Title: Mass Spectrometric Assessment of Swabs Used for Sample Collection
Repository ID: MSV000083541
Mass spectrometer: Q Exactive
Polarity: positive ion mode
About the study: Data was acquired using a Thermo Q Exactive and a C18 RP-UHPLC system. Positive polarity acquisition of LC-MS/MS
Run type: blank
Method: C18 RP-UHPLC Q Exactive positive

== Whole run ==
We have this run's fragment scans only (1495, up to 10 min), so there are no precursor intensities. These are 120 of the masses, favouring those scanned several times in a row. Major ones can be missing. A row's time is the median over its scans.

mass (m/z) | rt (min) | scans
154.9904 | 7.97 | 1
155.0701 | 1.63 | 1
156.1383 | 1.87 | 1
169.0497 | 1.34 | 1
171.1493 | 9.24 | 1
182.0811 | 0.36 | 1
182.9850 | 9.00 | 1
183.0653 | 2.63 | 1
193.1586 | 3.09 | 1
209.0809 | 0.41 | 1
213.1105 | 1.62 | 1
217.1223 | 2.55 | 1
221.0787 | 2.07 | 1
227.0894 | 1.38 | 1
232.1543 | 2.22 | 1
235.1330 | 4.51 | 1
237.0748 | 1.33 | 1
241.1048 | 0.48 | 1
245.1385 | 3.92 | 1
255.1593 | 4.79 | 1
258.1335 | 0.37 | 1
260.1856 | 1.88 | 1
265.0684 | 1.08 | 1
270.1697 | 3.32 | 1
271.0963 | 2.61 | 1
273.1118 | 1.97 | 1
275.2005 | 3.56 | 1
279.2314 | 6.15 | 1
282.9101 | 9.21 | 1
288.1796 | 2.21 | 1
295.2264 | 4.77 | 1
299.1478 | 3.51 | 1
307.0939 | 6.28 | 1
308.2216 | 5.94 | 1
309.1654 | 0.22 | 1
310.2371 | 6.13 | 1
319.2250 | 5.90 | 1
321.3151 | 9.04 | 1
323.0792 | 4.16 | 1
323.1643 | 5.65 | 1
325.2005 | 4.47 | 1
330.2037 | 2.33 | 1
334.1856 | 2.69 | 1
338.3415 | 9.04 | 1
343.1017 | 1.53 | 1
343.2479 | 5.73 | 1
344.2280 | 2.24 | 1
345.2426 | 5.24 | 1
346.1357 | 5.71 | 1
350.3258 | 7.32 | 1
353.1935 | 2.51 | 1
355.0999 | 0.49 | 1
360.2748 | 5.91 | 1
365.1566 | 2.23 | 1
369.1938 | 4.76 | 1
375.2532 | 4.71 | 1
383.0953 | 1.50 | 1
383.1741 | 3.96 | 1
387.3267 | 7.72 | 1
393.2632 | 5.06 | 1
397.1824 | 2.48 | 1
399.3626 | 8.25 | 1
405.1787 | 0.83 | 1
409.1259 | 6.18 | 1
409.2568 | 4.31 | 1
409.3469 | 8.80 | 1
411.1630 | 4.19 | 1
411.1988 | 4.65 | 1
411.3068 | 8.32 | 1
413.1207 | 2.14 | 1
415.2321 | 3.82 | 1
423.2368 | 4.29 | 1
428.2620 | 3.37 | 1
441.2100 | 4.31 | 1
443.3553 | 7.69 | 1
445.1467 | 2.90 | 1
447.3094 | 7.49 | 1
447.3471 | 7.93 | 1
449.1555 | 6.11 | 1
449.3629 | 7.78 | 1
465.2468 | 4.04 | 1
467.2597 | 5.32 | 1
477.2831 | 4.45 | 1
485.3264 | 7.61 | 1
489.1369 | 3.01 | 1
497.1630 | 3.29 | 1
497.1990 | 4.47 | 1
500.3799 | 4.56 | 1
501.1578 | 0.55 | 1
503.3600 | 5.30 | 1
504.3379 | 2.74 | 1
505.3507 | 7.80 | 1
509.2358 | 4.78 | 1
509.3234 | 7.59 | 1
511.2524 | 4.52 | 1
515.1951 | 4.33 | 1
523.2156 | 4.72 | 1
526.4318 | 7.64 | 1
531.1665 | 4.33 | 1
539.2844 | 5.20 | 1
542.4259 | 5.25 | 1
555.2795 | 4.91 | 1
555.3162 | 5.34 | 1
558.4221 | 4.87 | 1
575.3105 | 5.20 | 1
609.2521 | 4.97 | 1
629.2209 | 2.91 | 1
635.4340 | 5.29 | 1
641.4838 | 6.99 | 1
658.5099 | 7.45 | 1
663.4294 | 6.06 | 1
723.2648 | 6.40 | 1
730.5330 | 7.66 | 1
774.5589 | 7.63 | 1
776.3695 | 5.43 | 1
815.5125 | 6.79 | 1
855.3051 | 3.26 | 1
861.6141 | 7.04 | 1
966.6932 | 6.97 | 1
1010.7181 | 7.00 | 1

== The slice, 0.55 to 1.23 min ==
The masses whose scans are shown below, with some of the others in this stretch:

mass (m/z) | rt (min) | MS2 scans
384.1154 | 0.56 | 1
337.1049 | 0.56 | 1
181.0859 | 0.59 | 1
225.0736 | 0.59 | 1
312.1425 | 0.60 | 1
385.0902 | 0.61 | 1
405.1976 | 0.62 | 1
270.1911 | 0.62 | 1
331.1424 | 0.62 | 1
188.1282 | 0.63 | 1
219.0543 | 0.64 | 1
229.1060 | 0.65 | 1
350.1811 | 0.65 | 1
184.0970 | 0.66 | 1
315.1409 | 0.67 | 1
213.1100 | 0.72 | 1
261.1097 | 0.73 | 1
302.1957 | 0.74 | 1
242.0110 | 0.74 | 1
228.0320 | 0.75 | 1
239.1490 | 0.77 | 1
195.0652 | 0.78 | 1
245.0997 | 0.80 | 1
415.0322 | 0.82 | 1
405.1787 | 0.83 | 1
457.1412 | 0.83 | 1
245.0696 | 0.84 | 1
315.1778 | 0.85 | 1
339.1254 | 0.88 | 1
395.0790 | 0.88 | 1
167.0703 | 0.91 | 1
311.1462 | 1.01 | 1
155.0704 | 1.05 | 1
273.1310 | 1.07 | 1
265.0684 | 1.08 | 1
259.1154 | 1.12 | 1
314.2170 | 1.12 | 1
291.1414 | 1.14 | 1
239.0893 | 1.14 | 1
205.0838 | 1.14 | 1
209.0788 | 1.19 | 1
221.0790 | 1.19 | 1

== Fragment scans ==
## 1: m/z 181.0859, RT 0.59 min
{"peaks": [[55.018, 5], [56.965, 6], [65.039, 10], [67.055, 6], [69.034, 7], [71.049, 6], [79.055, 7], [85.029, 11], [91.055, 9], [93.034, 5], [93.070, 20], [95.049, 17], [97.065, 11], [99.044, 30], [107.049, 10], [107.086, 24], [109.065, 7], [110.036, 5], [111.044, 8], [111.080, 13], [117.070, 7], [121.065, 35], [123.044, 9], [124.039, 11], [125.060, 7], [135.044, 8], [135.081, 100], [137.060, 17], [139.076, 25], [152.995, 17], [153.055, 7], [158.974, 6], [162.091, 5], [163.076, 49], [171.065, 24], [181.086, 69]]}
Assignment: Neutral losses: H2O to 163.076, C2H2O to 139.076, CH2O2 to 135.081, C2H4O2 to 121.065. Composition C10H13O3+; not identified further. A better scan would help confirm this.

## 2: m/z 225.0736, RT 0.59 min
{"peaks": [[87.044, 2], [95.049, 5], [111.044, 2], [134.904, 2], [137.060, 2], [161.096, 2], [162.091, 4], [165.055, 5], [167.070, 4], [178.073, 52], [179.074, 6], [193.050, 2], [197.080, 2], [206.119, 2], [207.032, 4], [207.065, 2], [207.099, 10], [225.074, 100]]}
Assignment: Tentative composition C9H14NaO5+. The call may need more than this one scan.

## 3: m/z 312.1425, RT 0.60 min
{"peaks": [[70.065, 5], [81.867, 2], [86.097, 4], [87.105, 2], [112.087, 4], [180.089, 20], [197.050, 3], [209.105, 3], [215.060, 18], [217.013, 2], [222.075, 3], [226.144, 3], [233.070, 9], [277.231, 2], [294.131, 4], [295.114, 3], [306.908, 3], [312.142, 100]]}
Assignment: By mass alone: 112.087 C5H10N3+, 86.097 C5H12N+, 70.065 C4H8N+.

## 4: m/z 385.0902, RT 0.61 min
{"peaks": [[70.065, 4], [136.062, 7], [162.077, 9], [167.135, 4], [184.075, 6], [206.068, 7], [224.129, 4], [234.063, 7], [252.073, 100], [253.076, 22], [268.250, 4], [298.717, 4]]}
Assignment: By mass alone: 162.077 C7H8N5+, 136.062 C5H6N5+.

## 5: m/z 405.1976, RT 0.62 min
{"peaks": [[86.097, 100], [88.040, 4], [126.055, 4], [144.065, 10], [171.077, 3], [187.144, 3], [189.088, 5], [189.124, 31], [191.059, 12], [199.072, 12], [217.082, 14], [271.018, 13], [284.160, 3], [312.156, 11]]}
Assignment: Ion C16H29N4O8+, likely [M+H]+ of C16H28N4O8; structure open. Class: Polypeptides.
Structure candidates for C16H28N4O8 [M+H]+, most likely first: CC(C)CC(NC(=O)C(NC(=O)C(N)CC(=O)O)C(C)O)C(=O)NCC(=O)O (in silico), p=14% | CCC(C)C(NC(=O)C(NC(=O)C(N)CC(=O)O)C(C)O)C(=O)NCC(=O)O (in silico), p=4% | other, p=82%

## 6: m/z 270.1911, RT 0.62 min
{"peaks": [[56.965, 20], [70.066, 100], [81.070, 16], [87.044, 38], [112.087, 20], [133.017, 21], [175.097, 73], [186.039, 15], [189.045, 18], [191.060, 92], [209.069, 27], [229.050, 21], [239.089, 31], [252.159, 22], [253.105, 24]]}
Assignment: Tentative composition C12H24N5O2+. A better scan would help confirm this.

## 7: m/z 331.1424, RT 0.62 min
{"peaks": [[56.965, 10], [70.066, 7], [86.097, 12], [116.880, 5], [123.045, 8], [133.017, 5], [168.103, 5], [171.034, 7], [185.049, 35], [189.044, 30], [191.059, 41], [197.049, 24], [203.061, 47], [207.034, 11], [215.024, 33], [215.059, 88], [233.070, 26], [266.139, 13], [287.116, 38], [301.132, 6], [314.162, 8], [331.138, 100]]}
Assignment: By mass alone: 168.103 C9H14NO2+, 86.097 C5H12N+, 70.066 C4H8N+.

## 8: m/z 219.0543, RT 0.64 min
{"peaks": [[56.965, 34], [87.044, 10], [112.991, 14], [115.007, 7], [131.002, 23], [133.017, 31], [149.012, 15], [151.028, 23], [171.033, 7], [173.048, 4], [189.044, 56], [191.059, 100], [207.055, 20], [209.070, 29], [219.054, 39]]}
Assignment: Likely calcium adduct ion: CaC7H15O5+.

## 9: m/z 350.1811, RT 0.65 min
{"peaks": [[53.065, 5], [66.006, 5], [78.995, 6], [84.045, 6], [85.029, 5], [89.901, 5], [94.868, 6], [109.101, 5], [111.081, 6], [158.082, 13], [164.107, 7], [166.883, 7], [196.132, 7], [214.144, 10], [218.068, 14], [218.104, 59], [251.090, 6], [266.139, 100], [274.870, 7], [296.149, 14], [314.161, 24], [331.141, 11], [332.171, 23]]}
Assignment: Neutral losses: H2O to 332.171, 2 H2O to 314.161, 3 H2O to 296.149. By mass alone: 158.082 C7H12NO3+, 109.101 C8H13+, 85.029 C4H5O2+, 84.045 C4H6NO+.

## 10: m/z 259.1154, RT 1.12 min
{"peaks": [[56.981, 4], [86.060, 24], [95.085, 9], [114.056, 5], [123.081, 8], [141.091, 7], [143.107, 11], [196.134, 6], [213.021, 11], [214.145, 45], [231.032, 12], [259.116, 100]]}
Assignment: Tentative composition C10H20NaO6+. Another ion of the same compound would help confirm this.

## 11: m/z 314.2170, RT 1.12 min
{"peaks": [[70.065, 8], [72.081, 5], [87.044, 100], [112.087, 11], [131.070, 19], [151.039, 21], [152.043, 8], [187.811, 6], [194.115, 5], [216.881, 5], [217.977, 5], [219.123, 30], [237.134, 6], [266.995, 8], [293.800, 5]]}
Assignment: By mass alone: 112.087 C5H10N3+, 87.044 C4H7O2+, 72.081 C4H10N+, 70.065 C4H8N+.

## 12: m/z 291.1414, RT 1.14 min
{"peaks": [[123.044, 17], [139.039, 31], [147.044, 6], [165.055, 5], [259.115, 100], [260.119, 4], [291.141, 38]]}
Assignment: Neutral losses: CH4O to 259.115. By mass alone: 123.044 C7H7O2+. Formula candidates: C11H24NaO7+, score 0.45.

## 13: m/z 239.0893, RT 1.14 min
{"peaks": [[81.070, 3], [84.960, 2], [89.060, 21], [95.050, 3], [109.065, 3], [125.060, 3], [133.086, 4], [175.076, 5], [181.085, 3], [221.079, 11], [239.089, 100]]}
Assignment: Neutral losses: H2O to 221.079. By mass alone: 133.086 C6H13O3+, 125.060 C7H9O2+, 109.065 C7H9O+, 89.060 C4H9O2+, 81.070 C6H9+. Formula candidates: C10H16NaO5+, score 0.43.

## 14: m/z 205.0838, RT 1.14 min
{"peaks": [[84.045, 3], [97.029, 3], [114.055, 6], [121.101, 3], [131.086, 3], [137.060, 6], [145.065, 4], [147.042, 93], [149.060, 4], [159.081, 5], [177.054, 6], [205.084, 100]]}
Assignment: Composition C10H14NaO3+; not identified further.
Structure candidates for C10H14O3 [M+Na]+, most likely first: 2,2,6-trimethyl-7,7a-dihydro-3aH-1,3-benzodioxol-4-one, CC1=CC(=O)C2OC(C)(C)OC2C1, p=8% | 2,2-dimethyl-4,4a,8,8a-tetrahydro-1,3-benzodioxin-5-one, CC1(C)OCC2C(=O)C=CCC2O1, p=5% | 2,2,3a-trimethyl-4,7a-dihydro-1,3-benzodioxol-5-one, CC1(C)OC2C=CC(=O)CC2(C)O1, p=4% | 2,2,7a-trimethyl-3a,4-dihydro-1,3-benzodioxol-5-one, CC1(C)OC2CC(=O)C=CC2(C)O1, p=4% | other, p=79%

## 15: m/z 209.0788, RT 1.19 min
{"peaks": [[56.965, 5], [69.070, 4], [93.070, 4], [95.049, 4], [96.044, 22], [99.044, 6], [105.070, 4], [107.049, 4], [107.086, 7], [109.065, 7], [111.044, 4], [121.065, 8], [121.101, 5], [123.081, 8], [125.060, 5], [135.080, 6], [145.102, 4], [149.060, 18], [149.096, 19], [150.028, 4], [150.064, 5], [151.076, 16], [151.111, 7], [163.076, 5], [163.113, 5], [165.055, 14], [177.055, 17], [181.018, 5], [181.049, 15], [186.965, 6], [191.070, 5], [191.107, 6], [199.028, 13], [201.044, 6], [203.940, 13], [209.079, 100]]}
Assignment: By mass alone: 135.080 C9H11O+, 123.081 C8H11O+, 109.065 C7H9O+, 107.086 C8H11+, 99.044 C5H7O2+.

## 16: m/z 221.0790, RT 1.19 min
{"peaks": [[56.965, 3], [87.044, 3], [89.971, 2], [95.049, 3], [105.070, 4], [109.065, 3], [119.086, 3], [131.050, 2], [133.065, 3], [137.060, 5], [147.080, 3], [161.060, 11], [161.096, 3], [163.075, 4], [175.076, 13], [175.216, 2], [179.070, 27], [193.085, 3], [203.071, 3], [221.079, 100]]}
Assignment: Neutral losses: CO to 193.085. Tentative composition C10H14NaO4+. Another ion of the same compound would help confirm this.

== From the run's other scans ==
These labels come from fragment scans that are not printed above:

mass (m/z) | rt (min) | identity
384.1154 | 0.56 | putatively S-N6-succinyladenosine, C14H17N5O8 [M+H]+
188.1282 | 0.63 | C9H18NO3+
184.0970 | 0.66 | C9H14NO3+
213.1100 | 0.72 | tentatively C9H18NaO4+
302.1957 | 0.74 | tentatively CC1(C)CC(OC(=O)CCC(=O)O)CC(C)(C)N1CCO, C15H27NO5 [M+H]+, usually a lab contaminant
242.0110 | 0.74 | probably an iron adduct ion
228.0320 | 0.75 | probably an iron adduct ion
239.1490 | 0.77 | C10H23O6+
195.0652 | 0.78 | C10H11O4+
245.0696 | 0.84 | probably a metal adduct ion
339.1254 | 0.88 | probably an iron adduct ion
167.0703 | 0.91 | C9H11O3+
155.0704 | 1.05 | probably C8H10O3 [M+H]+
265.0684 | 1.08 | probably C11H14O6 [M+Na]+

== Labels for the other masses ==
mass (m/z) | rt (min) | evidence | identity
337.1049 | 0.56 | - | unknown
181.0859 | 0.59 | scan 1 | probably C10H13O3+
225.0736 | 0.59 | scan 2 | tentatively C9H14NaO5+
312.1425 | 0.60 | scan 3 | unknown
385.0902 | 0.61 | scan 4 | unknown
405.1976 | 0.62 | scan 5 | probably C16H28N4O8 [M+H]+
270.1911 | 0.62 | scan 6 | tentatively C12H24N5O2+
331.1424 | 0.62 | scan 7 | unknown
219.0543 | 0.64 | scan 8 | probably a calcium adduct ion
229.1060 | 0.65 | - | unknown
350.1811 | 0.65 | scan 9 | unknown
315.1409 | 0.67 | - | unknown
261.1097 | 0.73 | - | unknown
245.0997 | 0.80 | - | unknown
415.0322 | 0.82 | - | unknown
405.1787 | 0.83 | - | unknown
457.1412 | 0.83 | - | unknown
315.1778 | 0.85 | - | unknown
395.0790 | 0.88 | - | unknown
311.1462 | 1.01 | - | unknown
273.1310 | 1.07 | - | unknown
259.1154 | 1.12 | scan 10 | tentatively C10H20NaO6+
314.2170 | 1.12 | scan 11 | unknown
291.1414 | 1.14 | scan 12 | unknown
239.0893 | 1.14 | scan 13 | unknown
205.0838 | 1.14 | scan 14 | C10H14NaO3+
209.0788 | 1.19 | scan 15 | unknown
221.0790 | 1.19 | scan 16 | tentatively C10H14NaO4+